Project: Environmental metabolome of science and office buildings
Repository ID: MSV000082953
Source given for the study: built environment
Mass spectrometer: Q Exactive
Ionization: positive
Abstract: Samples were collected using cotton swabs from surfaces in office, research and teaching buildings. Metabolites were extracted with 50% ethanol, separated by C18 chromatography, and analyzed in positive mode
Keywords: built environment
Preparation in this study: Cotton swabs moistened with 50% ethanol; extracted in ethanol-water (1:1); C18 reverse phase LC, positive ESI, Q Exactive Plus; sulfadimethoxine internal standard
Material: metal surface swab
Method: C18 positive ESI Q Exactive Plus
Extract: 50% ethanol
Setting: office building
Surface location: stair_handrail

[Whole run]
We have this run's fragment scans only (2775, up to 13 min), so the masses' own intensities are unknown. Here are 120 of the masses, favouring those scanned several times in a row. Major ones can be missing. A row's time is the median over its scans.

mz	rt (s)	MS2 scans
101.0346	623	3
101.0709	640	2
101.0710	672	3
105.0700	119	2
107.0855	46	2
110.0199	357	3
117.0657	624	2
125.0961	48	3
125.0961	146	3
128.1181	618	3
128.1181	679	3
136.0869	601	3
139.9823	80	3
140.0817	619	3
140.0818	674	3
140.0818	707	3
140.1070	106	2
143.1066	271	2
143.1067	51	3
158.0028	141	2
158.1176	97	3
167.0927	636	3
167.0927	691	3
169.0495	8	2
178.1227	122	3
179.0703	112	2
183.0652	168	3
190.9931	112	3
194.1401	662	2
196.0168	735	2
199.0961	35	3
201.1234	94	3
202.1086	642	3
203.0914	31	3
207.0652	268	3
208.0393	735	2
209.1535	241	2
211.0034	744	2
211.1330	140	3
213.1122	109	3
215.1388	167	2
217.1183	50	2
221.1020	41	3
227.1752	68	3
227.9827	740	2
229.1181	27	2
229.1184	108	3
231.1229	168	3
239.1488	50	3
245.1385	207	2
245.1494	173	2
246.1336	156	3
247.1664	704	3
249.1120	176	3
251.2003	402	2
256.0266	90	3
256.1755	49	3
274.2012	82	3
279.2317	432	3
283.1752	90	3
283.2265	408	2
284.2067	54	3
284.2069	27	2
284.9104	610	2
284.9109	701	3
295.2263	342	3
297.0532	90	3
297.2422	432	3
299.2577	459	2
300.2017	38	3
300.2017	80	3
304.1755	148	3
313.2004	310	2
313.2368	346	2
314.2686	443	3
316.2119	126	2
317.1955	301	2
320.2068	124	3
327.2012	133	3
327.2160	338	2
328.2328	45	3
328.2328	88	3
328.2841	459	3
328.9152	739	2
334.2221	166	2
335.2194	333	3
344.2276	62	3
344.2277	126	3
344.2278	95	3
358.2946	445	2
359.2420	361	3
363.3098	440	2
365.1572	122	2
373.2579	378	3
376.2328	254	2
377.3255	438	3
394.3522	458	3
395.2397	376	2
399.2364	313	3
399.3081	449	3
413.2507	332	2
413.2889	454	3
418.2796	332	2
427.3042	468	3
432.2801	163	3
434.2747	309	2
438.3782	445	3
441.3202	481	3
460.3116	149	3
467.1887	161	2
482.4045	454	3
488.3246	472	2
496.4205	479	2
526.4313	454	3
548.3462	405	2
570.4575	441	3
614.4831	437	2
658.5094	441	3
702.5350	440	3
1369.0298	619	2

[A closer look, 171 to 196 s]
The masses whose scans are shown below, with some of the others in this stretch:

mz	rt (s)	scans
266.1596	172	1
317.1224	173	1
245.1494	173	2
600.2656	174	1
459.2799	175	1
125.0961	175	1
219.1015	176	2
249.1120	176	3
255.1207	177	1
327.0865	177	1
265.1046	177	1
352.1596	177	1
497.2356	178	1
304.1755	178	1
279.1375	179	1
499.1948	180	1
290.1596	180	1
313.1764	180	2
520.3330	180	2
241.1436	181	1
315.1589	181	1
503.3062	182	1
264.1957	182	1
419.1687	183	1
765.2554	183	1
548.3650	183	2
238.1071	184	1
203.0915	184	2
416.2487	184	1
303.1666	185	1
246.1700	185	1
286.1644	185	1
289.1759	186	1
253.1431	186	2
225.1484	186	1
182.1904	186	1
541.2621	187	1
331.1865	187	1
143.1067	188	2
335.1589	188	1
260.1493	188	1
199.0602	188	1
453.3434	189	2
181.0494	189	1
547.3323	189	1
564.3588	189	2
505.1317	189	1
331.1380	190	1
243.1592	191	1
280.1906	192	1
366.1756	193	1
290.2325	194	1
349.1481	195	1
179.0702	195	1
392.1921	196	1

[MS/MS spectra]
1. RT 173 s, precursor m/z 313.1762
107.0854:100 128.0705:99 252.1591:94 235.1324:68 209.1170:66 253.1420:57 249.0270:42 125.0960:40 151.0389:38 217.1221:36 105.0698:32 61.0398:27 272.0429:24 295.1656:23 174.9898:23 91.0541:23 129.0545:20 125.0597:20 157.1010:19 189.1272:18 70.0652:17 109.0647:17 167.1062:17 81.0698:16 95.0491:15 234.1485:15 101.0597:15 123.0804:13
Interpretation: Precursor loses H2O to 295.1656. By mass alone: 128.0705 C6H10NO2+, 125.0960 C8H13O+, 107.0854 C8H11+, 105.0698 C8H9+, 91.0541 C7H7+. Often a marker: 91.0541 (benzyl or tropylium); isomers are possible. Candidate ion formulas, none certain: C15H25N2O5+, score 0.69. If right, neutral C15H24N2O5, [M+H]+.

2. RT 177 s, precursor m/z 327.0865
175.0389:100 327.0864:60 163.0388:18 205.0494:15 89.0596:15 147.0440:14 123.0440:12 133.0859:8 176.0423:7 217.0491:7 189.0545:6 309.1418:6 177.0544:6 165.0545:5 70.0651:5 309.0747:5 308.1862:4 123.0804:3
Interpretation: Composition C18H15O6+; not identified further. Confidence 1.00. Class: Flavonoids.

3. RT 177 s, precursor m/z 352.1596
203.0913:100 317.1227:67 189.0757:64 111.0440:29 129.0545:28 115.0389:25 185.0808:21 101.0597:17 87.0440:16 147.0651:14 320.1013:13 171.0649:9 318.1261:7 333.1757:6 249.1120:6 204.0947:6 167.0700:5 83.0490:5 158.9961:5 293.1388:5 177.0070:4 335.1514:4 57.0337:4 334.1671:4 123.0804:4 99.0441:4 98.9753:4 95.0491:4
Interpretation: C14H26NO9+; most likely C14H22O9 as [M+NH4]+. No structure assigned. Confidence 0.92.

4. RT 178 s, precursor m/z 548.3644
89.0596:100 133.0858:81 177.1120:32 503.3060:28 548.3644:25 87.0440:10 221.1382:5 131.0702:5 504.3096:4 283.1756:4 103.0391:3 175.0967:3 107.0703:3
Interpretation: C24H54NO12+; most likely C24H50O12 as [M+NH4]+. No structure assigned. Confidence 0.93. Class: Organooxygen compounds.
Structure candidates for C24H50O12 [M+NH4]+, most likely first: CCOCCOCCOCCOCCOCCOCCOCCOCCOCCOCCOCCO (in silico), p=13%; none of these, p=87%

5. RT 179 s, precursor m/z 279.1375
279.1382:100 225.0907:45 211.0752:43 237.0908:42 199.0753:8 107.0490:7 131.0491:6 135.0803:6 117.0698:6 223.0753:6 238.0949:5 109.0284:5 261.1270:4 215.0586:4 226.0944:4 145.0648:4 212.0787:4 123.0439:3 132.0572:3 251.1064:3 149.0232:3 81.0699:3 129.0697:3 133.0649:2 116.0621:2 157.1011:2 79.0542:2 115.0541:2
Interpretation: Composition C19H19O2+; not identified further. Confidence 0.99.

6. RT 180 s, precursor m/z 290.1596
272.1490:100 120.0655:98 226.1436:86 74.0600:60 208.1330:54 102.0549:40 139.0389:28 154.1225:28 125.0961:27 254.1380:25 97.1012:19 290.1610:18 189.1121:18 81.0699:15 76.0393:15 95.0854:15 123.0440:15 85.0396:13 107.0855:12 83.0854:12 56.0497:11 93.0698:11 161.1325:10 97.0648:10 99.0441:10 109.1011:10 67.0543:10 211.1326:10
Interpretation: C13H24NO6+; most likely C13H23NO6 as [M+H]+. No structure assigned. Confidence 1.00.
Structure candidates for C13H23NO6 [M+H]+, most likely first: CC(O)C(NC(=O)CCCCCCCC(=O)O)C(=O)O (in silico), p=15%; none of these, p=85%

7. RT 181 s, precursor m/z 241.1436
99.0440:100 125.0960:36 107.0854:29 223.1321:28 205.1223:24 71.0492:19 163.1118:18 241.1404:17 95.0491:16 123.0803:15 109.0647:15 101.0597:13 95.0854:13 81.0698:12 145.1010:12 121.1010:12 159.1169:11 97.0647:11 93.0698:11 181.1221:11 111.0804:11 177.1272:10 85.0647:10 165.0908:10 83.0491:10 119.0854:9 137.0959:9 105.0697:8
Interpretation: C13H21O4+; most likely C13H20O4 as [M+H]+. No structure assigned. Confidence 0.83.

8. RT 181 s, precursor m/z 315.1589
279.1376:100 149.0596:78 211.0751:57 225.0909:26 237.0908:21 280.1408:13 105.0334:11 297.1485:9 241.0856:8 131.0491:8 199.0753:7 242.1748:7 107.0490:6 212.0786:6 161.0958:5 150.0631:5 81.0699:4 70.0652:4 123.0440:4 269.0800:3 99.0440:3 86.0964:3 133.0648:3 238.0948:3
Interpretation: Composition C19H23O4+; not identified further. Confidence 1.00.

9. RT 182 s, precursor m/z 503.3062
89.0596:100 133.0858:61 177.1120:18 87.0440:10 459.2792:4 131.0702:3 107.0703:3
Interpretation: Neutral formula C22H46O12 ([M+H]+); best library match undecaethylene glycol, SMILES C(COCCOCCOCCOCCOCCOCCOCCOCCOCCO)OCCO. Compound class: Organooxygen compounds.

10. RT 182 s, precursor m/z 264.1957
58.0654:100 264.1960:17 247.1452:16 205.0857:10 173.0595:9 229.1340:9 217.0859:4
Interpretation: C16H26NO2+; most likely C16H25NO2 as [M+H]+. No structure assigned. Confidence 0.93.
Structure candidates for C16H25NO2 [M+H]+, most likely first: Tramadol, COc1cccc(C2(O)CCCCC2CN(C)C)c1, p=7%; Desvenlafaxine, CN(C)CC(c1ccc(O)cc1)C1(O)CCCCC1, p=3%; none of these, p=90%

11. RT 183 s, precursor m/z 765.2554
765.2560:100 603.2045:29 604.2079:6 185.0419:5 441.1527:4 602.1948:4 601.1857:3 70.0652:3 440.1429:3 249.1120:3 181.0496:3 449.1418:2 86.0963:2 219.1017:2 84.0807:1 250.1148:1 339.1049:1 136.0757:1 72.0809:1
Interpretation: [M+Na]+, C34H46O18, COc1cc(C2OCC3C(c4cc(OC)c(OC5OC(CO)C(O)C(O)C5O)c(OC)c4)OCC23)cc(OC)c1OC1OC(CO)C(O)C(O)C1O, Eleutheroside E [level 2] No standard was run, so an isomer is possible. Belongs to Lignans, neolignans and related compounds / Lignan glycosides.

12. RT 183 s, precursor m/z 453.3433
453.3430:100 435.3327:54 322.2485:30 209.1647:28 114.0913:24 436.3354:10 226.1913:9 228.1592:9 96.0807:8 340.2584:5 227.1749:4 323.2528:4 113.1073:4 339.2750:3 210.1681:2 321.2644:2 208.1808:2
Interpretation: Composition C24H45N4O4+; not identified further. Confidence 0.99. Class: Lactams.

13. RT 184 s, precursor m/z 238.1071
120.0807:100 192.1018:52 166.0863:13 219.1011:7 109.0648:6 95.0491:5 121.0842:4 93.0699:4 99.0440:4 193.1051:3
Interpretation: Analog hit: Phe-C4:0 | CCCC(=O)NC(Cc1ccccc1)C(=O)O | [M+H]+ | delta +1.9793 | +O -CH2. Ion C12H16NO4+, neutral C12H15NO4. The link is tentative.

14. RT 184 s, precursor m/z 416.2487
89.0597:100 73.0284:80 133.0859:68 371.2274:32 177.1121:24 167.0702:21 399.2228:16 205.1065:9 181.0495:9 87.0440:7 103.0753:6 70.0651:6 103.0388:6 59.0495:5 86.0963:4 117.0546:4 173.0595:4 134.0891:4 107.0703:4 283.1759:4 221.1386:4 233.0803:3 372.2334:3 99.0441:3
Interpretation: C17H38NO10+; most likely C17H34O10 as [M+NH4]+. No structure assigned. Confidence 0.93.
Structure candidates for C17H34O10 [M+NH4]+, most likely first: O=COCCOCCOCCOCCOCCOCCOCCOCCO (in silico), p=13%; O=C(O)CCOCCOCCOCCOCCOCCOCCOCCO, p=6%; COC(=O)COCCOCCOCCOCCOCCOCCOCCO, p=3%; none of these, p=78%

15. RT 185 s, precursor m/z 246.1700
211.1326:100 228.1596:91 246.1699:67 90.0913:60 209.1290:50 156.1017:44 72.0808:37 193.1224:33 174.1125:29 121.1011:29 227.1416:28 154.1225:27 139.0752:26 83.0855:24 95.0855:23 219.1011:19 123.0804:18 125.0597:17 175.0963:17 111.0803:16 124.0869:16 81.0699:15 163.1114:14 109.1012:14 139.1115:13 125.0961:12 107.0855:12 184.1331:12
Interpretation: Best ion formula, uncertain: C12H24NO4+. Confidence 0.78.

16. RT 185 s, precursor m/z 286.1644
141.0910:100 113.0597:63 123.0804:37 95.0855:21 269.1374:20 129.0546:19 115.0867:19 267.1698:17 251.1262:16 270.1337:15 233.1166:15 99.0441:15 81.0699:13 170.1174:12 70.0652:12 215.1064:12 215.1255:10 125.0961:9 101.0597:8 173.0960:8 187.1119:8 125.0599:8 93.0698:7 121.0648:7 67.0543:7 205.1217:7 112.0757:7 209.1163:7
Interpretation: Composition C14H24NO5+; not identified further. Confidence 1.00.

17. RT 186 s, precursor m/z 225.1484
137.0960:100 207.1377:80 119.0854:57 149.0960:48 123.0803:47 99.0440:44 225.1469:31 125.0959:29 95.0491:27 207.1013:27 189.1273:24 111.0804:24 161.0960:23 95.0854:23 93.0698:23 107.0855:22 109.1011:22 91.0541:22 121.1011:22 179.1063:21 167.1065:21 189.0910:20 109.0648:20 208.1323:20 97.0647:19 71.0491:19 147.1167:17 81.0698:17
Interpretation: Composition C13H21O3+; not identified further. Confidence 1.00.

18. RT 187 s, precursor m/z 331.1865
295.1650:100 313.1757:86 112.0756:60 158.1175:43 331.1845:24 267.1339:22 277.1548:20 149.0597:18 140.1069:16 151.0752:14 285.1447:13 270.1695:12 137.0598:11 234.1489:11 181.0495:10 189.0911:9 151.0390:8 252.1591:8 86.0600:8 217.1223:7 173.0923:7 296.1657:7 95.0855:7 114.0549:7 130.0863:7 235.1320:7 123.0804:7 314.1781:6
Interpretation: C15H27N2O6+; most likely C15H26N2O6 as [M+H]+. No structure assigned. Confidence 0.77.

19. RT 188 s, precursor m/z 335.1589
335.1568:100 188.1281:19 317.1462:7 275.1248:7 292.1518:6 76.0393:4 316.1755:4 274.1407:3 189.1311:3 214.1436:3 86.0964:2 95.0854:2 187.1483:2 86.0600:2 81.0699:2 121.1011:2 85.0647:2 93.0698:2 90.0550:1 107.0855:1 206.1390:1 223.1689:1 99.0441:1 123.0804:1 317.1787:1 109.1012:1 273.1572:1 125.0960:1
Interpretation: By mass alone: 95.0854 C7H11+, 86.0964 C5H12N+, 86.0600 C4H8NO+, 81.0699 C6H9+, 76.0393 C2H6NO2+.

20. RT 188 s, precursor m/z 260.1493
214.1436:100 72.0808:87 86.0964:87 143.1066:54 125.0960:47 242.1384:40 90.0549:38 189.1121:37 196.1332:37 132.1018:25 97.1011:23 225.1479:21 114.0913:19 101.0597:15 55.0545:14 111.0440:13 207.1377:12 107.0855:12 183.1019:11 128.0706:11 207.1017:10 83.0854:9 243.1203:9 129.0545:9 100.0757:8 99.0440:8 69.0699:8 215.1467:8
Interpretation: C12H22NO5+; most likely C12H21NO5 as [M+H]+. No structure assigned. Confidence 0.98. Class: Carboxylic acids and derivatives.
Structure candidates for C12H21NO5 [M+H]+, most likely first: CC(NC(=O)CCCCCCCC(=O)O)C(=O)O (in silico), p=13%; none of these, p=87%

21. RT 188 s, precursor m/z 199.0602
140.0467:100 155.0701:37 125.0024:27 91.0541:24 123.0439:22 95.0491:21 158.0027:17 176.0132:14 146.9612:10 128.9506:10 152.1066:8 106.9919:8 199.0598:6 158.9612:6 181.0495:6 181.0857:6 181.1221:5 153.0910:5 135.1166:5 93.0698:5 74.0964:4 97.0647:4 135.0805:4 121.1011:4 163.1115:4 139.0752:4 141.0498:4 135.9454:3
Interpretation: C9H11O5+; most likely C9H10O5 as [M+H]+. No structure assigned. Confidence 1.00. Class: Benzene and substituted derivatives.

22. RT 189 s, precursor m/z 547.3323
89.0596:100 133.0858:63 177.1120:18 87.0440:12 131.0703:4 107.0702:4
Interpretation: [M+H]+ of C24H50O13, probably dodecaethylene glycol, OCCOCCOCCOCCOCCOCCOCCOCCOCCOCCOCCOCCO. Confidence 0.84. Class: Organooxygen compounds.
Structure candidates for C24H50O13 [M+H]+, most likely first: dodecaethylene glycol, OCCOCCOCCOCCOCCOCCOCCOCCOCCOCCOCCOCCO, p=84%; none of these, p=16%

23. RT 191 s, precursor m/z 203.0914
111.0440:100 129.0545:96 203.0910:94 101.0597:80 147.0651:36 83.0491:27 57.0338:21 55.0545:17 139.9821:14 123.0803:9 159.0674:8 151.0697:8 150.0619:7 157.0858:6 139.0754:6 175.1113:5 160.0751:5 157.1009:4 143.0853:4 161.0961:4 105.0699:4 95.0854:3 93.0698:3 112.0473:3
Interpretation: Composition C9H15O5+; not identified further. Confidence 0.99.

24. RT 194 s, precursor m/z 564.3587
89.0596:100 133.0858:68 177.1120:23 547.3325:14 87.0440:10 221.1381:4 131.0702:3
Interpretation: Elutes with scan 22, and together they fit one molecule, C24H50O13, as [M+H]+ there and [M+NH4]+ here. Putatively dodecaethylene glycol (C24H50O13, [M+NH4]+): OCCOCCOCCOCCOCCOCCOCCOCCOCCOCCOCCOCCO Stereochemistry is not determined. Compound class: Organic oxygen compounds > Organooxygen compounds.

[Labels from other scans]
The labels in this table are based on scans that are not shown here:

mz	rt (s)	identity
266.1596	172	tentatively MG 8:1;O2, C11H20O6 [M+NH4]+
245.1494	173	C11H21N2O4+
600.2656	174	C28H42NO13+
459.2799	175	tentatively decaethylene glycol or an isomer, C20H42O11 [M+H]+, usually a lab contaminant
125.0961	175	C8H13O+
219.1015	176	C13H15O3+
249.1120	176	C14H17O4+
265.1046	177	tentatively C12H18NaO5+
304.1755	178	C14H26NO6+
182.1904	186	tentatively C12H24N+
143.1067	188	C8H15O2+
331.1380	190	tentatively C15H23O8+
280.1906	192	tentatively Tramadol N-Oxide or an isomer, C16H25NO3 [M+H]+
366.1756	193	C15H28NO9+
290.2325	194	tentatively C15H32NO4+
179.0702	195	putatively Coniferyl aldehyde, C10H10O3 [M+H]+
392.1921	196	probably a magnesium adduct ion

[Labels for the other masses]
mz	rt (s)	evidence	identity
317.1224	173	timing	probably [M+H-H2O]+ of the molecule that gives 352.1596 (C14H22O9)
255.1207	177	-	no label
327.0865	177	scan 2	C18H15O6+
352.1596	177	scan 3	probably C14H22O9 [M+NH4]+
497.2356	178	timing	probably [M+K]+ of the molecule that gives 459.2799 (tentatively decaethylene glycol or an isomer), usually a lab contaminant
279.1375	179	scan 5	C19H19O2+
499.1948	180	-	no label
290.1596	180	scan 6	probably C13H23NO6 [M+H]+
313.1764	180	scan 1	no label
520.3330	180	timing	probably [M+NH4]+ of the molecule that gives 503.3062 (putatively undecaethylene glycol), usually a lab contaminant
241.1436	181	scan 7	probably C13H20O4 [M+H]+
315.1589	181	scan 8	C19H23O4+
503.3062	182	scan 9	putatively undecaethylene glycol, C22H46O12 [M+H]+, usually a lab contaminant
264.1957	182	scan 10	probably C16H25NO2 [M+H]+
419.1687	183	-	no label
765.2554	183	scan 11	putatively Eleutheroside E or an isomer, C34H46O18 [M+Na]+
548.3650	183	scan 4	probably C24H50O12 [M+NH4]+
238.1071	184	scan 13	probably C12H15NO4 [M+H]+
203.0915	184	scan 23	C9H15O5+
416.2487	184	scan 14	probably C17H34O10 [M+NH4]+
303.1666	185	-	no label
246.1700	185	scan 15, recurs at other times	tentatively C12H24NO4+ (perhaps background, or a peak's tail)
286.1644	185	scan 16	C14H24NO5+
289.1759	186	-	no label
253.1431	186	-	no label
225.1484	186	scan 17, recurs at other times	C13H21O3+ (perhaps background, or a peak's tail)
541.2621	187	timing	probably [M+K]+ of the molecule that gives 503.3062 (putatively undecaethylene glycol), usually a lab contaminant
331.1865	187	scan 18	probably C15H26N2O6 [M+H]+
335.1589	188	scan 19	no label
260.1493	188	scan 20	probably C12H21NO5 [M+H]+
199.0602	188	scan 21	probably C9H10O5 [M+H]+
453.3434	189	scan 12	C24H45N4O4+
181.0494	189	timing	probably [M+H-H2O]+ of the molecule that gives 199.0602 (C9H10O5)
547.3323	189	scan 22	likely dodecaethylene glycol, C24H50O13 [M+H]+, usually a lab contaminant
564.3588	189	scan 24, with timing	probably [M+NH4]+ of the molecule that gives 547.3323 (likely dodecaethylene glycol), usually a lab contaminant
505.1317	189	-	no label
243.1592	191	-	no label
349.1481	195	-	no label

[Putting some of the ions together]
- At 175 s, 2 masses probably come from one molecule, tentatively decaethylene glycol or an isomer (C20H42O11), usually a lab contaminant: 459.2799 [M+H]+ and 497.2356 [M+K]+.
- At 177 s, 2 masses probably come from one molecule, C14H22O9: 352.1596 [M+NH4]+ and 317.1224 [M+H-H2O]+.
- At 182 s, 3 masses probably come from one molecule, putatively undecaethylene glycol (C22H46O12), usually a lab contaminant: 503.3062 [M+H]+, 520.3330 [M+NH4]+ and 541.2621 [M+K]+.
- At 188 s, 2 masses probably come from one molecule, C9H10O5: 199.0602 [M+H]+ and 181.0494 [M+H-H2O]+.
- At 189 s, 2 masses probably come from one molecule, likely dodecaethylene glycol (C24H50O13), usually a lab contaminant: 547.3323 [M+H]+ and 564.3588 [M+NH4]+.